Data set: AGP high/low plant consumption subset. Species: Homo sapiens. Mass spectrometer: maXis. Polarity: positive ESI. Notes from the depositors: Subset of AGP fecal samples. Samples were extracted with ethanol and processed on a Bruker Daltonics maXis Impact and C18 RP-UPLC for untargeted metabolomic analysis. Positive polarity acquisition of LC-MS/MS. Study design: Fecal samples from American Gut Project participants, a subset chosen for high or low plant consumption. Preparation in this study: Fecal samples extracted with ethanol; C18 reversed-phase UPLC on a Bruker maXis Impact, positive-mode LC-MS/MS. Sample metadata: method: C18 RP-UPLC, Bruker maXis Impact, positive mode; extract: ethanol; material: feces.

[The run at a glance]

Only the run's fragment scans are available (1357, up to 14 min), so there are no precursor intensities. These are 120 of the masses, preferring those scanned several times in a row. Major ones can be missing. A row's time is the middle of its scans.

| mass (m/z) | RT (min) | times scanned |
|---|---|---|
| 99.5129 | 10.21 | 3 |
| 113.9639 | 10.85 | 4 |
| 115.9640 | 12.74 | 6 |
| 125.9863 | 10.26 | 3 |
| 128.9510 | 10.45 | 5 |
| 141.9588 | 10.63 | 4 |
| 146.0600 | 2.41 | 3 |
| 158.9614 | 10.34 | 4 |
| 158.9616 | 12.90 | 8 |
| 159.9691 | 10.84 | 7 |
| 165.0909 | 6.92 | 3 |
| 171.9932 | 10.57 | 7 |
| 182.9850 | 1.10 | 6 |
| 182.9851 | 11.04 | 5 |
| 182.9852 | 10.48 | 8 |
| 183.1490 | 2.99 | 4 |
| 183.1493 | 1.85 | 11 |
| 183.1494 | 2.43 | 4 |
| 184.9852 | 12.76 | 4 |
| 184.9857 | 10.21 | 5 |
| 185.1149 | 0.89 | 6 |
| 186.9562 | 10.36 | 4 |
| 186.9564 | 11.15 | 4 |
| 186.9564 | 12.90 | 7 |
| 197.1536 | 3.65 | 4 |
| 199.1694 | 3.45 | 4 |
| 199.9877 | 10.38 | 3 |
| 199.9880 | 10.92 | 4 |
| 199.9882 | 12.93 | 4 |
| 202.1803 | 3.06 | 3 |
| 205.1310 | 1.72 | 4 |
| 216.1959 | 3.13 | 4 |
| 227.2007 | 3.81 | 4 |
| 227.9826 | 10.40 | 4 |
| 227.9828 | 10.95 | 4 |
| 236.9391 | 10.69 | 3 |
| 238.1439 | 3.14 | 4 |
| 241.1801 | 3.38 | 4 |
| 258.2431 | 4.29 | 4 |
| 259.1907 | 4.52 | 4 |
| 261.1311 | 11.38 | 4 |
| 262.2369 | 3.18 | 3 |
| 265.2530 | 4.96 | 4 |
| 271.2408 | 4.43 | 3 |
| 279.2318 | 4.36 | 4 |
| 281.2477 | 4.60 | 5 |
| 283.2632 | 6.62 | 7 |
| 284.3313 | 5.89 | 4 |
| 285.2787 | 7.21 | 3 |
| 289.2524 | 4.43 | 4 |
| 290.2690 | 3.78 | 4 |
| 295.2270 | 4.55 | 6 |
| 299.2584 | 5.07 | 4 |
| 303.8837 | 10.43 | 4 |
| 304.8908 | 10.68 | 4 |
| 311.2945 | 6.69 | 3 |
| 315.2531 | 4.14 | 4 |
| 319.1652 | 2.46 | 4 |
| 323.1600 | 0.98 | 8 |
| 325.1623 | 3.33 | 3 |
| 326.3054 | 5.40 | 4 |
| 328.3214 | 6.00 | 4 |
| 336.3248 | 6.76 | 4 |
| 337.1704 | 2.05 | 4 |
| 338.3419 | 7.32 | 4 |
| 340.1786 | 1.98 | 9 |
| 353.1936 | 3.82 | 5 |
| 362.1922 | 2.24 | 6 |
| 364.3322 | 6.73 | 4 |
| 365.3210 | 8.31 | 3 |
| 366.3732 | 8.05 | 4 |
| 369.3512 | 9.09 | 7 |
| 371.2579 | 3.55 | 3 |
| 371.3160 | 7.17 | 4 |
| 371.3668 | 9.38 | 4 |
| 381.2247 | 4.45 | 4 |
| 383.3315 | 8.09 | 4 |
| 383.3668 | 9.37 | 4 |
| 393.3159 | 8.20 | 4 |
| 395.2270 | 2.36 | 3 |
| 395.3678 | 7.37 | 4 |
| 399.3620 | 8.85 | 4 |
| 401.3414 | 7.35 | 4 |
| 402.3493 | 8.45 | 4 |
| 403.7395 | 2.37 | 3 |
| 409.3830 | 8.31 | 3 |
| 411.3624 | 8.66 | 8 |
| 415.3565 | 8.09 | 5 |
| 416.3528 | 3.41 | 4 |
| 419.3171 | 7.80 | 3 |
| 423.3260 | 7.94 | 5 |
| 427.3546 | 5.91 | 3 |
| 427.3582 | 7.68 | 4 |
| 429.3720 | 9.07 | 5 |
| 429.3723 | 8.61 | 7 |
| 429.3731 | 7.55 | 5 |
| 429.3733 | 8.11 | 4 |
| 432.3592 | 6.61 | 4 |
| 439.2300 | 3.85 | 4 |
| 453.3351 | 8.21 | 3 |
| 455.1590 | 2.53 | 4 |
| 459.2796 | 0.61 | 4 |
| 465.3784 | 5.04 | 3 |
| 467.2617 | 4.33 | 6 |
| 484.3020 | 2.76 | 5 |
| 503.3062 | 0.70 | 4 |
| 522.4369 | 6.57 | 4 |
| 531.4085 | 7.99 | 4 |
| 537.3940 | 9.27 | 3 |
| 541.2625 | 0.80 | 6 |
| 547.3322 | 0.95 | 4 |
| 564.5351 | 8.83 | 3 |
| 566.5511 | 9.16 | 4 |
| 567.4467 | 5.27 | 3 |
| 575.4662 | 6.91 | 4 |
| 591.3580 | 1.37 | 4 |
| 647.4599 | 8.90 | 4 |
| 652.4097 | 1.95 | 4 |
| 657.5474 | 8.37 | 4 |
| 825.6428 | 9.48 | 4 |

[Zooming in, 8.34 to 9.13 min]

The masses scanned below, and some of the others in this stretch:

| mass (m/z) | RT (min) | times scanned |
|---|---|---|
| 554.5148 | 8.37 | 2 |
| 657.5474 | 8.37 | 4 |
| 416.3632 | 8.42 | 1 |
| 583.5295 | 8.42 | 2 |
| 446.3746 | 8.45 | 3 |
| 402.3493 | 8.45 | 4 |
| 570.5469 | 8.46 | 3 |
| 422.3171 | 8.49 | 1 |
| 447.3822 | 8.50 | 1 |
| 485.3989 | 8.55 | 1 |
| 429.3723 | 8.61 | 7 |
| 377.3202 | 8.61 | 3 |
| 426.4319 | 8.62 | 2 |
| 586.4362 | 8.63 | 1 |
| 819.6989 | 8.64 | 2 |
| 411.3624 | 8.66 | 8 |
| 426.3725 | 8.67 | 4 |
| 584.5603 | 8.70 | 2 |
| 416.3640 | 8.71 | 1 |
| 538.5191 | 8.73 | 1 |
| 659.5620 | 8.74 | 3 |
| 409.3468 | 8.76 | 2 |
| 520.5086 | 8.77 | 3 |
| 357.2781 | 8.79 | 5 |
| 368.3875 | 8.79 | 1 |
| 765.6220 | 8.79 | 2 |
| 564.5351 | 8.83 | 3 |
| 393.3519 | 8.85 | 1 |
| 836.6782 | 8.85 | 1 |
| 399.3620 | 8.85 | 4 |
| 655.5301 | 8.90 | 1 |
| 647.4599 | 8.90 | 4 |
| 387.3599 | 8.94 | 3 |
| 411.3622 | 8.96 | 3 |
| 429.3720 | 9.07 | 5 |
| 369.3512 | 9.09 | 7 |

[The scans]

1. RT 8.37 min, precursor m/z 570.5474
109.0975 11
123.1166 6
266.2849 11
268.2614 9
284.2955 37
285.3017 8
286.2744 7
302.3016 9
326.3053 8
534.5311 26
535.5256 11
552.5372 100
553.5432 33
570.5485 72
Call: Neutral losses: H2O to 552.5372. Fragment formulas: 552.5372 C35H70NO3+, 326.3053 C20H40NO2+, 284.2955 C18H38NO+, 266.2849 C18H36N+. A weak lead: Cer 35:0;O3, C35H71NO4, [M+H]+. (p = 0.51)

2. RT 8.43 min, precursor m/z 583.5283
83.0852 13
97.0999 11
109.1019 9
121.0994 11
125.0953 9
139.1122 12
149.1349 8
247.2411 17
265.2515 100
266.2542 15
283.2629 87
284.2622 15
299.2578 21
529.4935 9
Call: Tentative composition C36H71O5+. This scan alone may not settle the call.

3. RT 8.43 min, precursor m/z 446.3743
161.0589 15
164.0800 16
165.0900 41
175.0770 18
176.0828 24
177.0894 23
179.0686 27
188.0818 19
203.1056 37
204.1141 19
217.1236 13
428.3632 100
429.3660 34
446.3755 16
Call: Neutral losses: H2O to 428.3632. Ranked ion formulas (unconfirmed): C27H48N3O2+ 0.88. If right, neutral C27H47N3O2, [M+H]+. If C27H48N3O2+: assigned ions: 428.3632 C27H46N3O+, 176.0828 C9H10N3O+.

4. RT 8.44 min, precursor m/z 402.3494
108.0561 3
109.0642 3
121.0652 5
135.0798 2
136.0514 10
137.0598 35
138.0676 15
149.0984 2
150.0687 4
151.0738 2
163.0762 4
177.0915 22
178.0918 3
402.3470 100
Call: Small ions: 121.0652 C8H9O+. Ranked ion formulas (unconfirmed): C23H49NO2P+ 0.10.

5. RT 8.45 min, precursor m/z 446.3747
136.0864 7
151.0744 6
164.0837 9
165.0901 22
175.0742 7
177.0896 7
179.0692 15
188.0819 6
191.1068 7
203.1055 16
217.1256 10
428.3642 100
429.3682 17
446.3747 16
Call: Neutral losses: H2O to 428.3642. Ranked ion formulas (unconfirmed): C27H48N3O2+ 0.84. If right, neutral C27H47N3O2, [M+H]+. If C27H48N3O2+: fragments: 428.3642 C27H46N3O+, 191.1068 C12H15O2+, 188.0819 C10H10N3O+, 136.0864 C7H10N3+.

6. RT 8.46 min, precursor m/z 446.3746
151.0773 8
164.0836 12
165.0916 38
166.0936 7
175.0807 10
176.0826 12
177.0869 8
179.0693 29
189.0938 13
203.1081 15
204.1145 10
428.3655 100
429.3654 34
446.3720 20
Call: Neutral losses: H2O to 428.3655. Small ions: 165.0916 C10H13O2+.

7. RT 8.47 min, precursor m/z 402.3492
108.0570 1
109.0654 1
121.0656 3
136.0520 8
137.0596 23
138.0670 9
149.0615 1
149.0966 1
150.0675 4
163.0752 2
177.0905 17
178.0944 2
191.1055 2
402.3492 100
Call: Small ions: 149.0966 C10H13O+, 121.0656 C8H9O+. Ranked ion formulas (unconfirmed): C23H49NO2P+ 0.14.

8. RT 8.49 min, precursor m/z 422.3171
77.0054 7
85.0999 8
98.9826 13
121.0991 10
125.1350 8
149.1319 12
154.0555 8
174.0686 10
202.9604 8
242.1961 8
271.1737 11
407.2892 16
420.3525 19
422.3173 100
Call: Small ions: 149.1319 C11H17+.

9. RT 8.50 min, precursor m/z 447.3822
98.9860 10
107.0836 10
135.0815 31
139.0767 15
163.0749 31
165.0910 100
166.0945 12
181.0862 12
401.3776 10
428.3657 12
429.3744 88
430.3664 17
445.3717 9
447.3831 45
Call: Assigned product ions: 429.3744 C29H49O2+, 165.0910 C10H13O2+, 135.0815 C9H11O+. C29H51O3+; most likely C29H50O3 as [M+H]+. No structure assigned. (p = 0.83). Class: Prenol lipids.
Ranked candidates for C29H50O3 [M+H]+: 50% Tocopherylquinone, CC1=C(C)C(=O)C(CCC(C)(O)CCCC(C)CCCC(C)CCCC(C)C)=C(C)C1=O; 6% CC1=C(C)C(=O)C2(CCC(C)CCCC(C)CCCC(C)CCCC(C)C)OC2(C)C1=O; 6% CC1=C(C)C2=C(CCC(C)(CCCC(C)CCCC(C)CCCC(C)C)O2)C(C)(O)C1=O; 5% Cc1c(O)c(C)c2c(c1CO)OC(C)(CCCC(C)CCCC(C)CCCC(C)C)CC2; 4% CC1=C(C)C(C)(O)C(=O)C2=C1OC(C)(CCCC(C)CCCC(C)CCCC(C)C)CC2; 29% not listed

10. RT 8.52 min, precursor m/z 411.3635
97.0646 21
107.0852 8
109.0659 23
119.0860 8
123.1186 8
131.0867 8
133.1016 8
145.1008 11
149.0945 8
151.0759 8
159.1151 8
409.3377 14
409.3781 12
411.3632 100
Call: Tentative composition C29H47O+. This scan alone may not settle the call.

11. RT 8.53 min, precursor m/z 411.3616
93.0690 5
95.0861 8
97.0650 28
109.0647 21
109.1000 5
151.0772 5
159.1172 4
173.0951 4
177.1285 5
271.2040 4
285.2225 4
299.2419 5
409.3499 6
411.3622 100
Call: Assigned product ions: 109.0647 C7H9O+, 97.0650 C6H9O+. Tentative composition C29H47O+. (p = 0.78).
Ranked candidates for C29H46O [M+H]+: 20% Stigmasta-4,22-dien-3-one, CCC(C=CC(C)C1CCC2C3CCC4=CC(=O)CCC4(C)C3CCC12C)C(C)C; 7% C=C(CCC(C)C1CCC2C3CCC4=CC(=O)CCC4(C)C3CCC12C)C(C)(C)C; 6% CC=C(CCC(C)C1CCC2C3CCC4=CC(=O)CCC4(C)C3CCC12C)C(C)C; 5% C=C(C)C(C)(C)CCC(C)C1CCC2C3CCC4=CC(=O)CCC4(C)C3CCC12C; 4% CCC(=CCC(C)C)C(C)C1CCC2C3CCC4=CC(=O)CCC4(C)C3CCC12C; 58% not listed

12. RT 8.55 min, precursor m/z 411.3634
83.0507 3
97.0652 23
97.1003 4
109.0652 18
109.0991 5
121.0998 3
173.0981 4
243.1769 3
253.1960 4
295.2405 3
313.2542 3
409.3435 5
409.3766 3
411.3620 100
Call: Tentative composition C29H47O+. This scan alone may not settle the call. (p = 0.77).
Ranked candidates for C29H46O [M+H]+: 10% Stigmasta-4,22-dien-3-one, CCC(C=CC(C)C1CCC2C3CCC4=CC(=O)CCC4(C)C3CCC12C)C(C)C; 7% C=C(CCC(C)C1CCC2C3CCC4=CC(=O)CCC4(C)C3CCC12C)C(C)(C)C; 5% C=C(C)C(C)(C)CCC(C)C1CCC2C3CCC4=CC(=O)CCC4(C)C3CCC12C; 3% C=C(CCC(C)C1CCC2C3CCC4=CC(=O)CCC4(C)C3CCC12C)C(C)CC; 75% not listed

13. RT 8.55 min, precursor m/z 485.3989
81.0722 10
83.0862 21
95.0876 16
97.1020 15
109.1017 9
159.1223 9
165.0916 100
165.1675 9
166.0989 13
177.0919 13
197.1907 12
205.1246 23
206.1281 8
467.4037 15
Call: Fragments: 165.0916 C10H13O2+, 97.1020 C7H13+, 83.0862 C6H11+. Tentative composition C32H53O3+. (p = 0.84).
Ranked candidates for C32H52O3 [M+H]+: 12% C=CC(=O)Oc1c(C)c(C)c2c(c1C)CCC(C)(CCCC(C)CCCC(C)CCCC(C)C)O2; 88% not listed

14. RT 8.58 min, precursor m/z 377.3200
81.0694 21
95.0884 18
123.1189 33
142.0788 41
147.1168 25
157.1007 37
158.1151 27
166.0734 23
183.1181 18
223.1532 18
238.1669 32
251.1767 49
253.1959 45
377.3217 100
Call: Tentative composition C28H41+. This scan alone may not settle the call.

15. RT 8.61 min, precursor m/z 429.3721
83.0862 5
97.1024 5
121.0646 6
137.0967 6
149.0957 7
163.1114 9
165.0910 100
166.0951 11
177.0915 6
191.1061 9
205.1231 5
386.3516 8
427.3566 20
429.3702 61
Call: Ranked ion formulas (unconfirmed): C29H49O2+ 0.86. If C29H49O2+: fragment formulas: 191.1061 C12H15O2+, 177.0915 C11H13O2+, 165.0910 C10H13O2+, 163.1114 C11H15O+, 149.0957 C10H13O+, 137.0967 C9H13O+.

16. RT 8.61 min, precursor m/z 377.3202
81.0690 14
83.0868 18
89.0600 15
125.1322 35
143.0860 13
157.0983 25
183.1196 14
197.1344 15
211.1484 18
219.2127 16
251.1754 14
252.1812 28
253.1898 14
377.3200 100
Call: Peaks explained: 211.1484 C16H19+, 125.1322 C9H17+, 81.0690 C6H9+. Tentative composition C28H41+.

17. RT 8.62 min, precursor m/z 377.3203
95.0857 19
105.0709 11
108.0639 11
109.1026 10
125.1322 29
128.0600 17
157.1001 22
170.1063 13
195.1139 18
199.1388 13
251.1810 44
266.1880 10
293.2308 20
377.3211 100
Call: Fragment formulas: 125.1322 C9H17+, 105.0709 C8H9+, 95.0857 C7H11+. Tentative composition C28H41+.

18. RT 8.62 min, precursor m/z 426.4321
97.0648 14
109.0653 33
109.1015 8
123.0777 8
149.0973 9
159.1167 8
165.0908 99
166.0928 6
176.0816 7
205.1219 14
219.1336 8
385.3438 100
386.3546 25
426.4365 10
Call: Small ions: 159.1167 C12H15+, 109.1015 C8H13+, 109.0653 C7H9O+, 97.0648 C6H9O+.

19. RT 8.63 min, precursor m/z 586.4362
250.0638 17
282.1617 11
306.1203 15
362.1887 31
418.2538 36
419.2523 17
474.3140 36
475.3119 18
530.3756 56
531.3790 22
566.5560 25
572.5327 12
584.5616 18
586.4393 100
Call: Neutral losses: C4H8 to 530.3756. Fragments: 530.3756 C34H48N3O2+, 474.3140 C30H40N3O2+. Tentative composition C38H56N3O2+.

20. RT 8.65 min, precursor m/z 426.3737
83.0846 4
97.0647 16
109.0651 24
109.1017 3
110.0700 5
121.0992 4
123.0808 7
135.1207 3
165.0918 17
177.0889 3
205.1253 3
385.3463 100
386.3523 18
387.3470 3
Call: Ranked ion formulas (unconfirmed): C29H48NO+ 0.77. If right, neutral C29H47NO, [M+H]+. If C29H48NO+: assigned ions: 385.3463 C27H45O+, 109.0651 C7H9O+.

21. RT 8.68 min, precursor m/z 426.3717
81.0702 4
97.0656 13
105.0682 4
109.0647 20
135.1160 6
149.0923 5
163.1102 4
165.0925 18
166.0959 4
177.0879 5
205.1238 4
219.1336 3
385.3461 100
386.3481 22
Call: Small ions: 97.0656 C6H9O+. Ranked ion formulas (unconfirmed): C29H48NO+ 0.58. If right, neutral C29H47NO, [M+H]+.

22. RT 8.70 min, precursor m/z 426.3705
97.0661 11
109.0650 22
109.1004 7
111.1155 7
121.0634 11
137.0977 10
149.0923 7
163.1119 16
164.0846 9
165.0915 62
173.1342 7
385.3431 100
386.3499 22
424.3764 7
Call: Small ions: 163.1119 C11H15O+, 149.0923 C5H13N2O3+, 109.0650 C7H9O+.

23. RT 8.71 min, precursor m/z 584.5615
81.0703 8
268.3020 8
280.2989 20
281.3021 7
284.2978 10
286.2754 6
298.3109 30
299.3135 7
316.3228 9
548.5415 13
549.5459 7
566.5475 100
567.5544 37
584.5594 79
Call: Neutral losses: 2 H2O to 548.5415. The ion is C36H74NO4+. This scan alone may not settle the call.

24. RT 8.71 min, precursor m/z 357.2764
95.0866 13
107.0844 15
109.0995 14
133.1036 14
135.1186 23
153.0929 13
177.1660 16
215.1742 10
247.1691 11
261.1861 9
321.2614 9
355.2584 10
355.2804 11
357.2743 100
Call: Unknown.

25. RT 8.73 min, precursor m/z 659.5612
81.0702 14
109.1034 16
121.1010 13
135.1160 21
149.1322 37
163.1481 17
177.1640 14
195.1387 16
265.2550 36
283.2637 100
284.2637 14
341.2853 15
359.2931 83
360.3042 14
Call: Fragments: 359.2931 C24H39O2+, 283.2637 C18H35O2+, 149.1322 C11H17+, 135.1160 C10H15+. C42H75O5+; most likely C42H74O5 as [M+H]+. No structure assigned. (p = 0.87)

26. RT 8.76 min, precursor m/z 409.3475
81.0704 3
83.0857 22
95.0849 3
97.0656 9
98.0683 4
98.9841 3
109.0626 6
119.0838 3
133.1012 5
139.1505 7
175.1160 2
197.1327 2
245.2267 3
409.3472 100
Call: Small ions: 133.1012 C10H13+, 97.0656 C6H9O+, 95.0849 C7H11+, 83.0857 C6H11+, 81.0704 C6H9+.

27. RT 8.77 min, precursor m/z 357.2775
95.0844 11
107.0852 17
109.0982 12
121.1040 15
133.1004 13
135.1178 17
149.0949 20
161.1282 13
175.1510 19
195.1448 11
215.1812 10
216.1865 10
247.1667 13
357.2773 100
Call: The ion is C24H37O2+. This scan alone may not settle the call.

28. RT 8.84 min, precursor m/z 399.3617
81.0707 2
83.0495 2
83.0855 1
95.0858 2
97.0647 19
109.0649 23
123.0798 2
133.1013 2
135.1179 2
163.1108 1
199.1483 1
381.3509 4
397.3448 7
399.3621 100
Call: Neutral losses: H2O to 381.3509. Peaks explained: 381.3509 C28H45+, 109.0649 C7H9O+, 97.0647 C6H9O+, 81.0707 C6H9+. Tentatively campest-4-en-3-one, CC(C)C(C)CCC(C)C1CCC2C3CCC4=CC(=O)CCC4(C)C3CCC12C (C28H46O, [M+H]+). (p = 0.68). Class: Steroids and steroid derivatives.
Ranked candidates for C28H46O [M+H]+: 68% campest-4-en-3-one, CC(C)C(C)CCC(C)C1CCC2C3CCC4=CC(=O)CCC4(C)C3CCC12C; 3% CCC(C)CCCC(C)C1CCC2C3CCC4=CC(=O)CCC4(C)C3CCC12C; 29% not listed

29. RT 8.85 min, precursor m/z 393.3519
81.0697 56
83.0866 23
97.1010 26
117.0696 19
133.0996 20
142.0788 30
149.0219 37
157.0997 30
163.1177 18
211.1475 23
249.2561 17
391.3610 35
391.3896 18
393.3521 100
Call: Tentative composition C29H45+. This ion alone may not settle the call.

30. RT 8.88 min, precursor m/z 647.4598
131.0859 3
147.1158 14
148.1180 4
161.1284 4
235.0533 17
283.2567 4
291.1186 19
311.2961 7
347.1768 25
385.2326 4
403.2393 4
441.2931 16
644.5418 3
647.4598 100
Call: Assigned ions: 403.2393 C24H36O3P+, 347.1768 C20H28O3P+. [M+H]+ of C42H63O3P, probably Irgafos 168, CC(C)(C)c1ccc(OP(Oc2ccc(C(C)(C)C)cc2C(C)(C)C)Oc2ccc(C(C)(C)C)cc2C(C)(C)C)c(C(C)(C)C)c1.

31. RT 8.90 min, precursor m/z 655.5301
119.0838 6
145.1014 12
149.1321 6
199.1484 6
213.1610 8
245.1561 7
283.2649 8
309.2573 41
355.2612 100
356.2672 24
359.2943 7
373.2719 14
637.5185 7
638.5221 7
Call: Assigned product ions: 637.5185 C42H69O4+, 359.2943 C24H39O2+, 309.2573 C23H33+, 199.1484 C15H19+, 149.1321 C11H17+, 145.1014 C11H13+. The ion is C42H71O5+.

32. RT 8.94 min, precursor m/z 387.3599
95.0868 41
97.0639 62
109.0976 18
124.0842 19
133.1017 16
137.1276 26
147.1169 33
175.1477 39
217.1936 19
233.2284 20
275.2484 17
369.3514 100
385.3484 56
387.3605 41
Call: The ion is C27H47O+. This scan alone may not settle the call.

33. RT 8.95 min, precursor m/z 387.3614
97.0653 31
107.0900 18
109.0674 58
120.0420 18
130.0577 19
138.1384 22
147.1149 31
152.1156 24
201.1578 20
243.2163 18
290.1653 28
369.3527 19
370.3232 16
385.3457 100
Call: Neutral losses: H2O to 369.3527. Peaks explained: 369.3527 C27H45+, 97.0653 C6H9O+. The ion is C27H47O+. Much of the strong signal is not assigned to this ion.

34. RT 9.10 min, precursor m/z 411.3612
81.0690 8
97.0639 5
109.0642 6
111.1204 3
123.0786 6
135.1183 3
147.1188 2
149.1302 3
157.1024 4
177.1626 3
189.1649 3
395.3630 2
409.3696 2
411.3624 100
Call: Tentative composition C29H47O+. This scan alone may not settle the call.

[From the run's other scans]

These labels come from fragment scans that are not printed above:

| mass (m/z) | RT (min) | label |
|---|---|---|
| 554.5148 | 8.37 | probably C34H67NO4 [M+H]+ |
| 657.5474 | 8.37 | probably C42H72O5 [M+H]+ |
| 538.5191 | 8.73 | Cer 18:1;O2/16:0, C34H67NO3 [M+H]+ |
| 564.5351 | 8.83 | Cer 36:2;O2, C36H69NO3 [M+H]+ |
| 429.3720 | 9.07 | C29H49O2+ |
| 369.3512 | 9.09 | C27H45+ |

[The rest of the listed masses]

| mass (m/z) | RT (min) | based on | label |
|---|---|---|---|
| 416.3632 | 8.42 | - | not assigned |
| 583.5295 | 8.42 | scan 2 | tentatively C36H71O5+ |
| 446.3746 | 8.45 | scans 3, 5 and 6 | not assigned |
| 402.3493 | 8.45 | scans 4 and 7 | not assigned |
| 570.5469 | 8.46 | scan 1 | tentatively Cer 35:0;O3, C35H71NO4 [M+H]+ |
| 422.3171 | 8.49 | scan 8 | not assigned |
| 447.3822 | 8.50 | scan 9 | probably C29H50O3 [M+H]+ |
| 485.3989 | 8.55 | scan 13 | tentatively C32H53O3+ |
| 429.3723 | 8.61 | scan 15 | not assigned |
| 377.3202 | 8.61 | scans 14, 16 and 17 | tentatively C28H41+ |
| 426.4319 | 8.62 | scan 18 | not assigned |
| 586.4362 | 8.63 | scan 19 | tentatively C38H56N3O2+ |
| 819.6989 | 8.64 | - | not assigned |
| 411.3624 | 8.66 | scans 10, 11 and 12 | tentatively C29H47O+ |
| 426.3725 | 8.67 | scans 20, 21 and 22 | not assigned |
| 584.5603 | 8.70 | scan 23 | probably C36H74NO4+ |
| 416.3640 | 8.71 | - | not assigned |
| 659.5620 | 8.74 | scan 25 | probably C42H74O5 [M+H]+ |
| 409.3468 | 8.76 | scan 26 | not assigned |
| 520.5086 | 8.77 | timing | probably [M+H-H2O]+ of the molecule that gives 538.5191 (Cer 18:1;O2/16:0) |
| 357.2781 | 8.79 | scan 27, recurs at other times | probably C24H37O2+ (perhaps background, or a peak's tail) |
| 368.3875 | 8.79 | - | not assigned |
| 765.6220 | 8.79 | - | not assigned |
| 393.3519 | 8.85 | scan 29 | tentatively C29H45+ |
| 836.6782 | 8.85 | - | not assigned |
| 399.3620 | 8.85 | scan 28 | tentatively campest-4-en-3-one, C28H46O [M+H]+ |
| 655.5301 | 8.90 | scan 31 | probably C42H71O5+ |
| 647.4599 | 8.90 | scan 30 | likely Irgafos 168, C42H63O3P [M+H]+, usually a lab contaminant |
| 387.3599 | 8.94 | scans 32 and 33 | probably C27H47O+ |
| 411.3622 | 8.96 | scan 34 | tentatively C29H47O+ |

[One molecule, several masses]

- At 8.73 min, 2 masses probably come from one molecule, Cer 18:1;O2/16:0 (C34H67NO3): 538.5191 [M+H]+ and 520.5086 [M+H-H2O]+.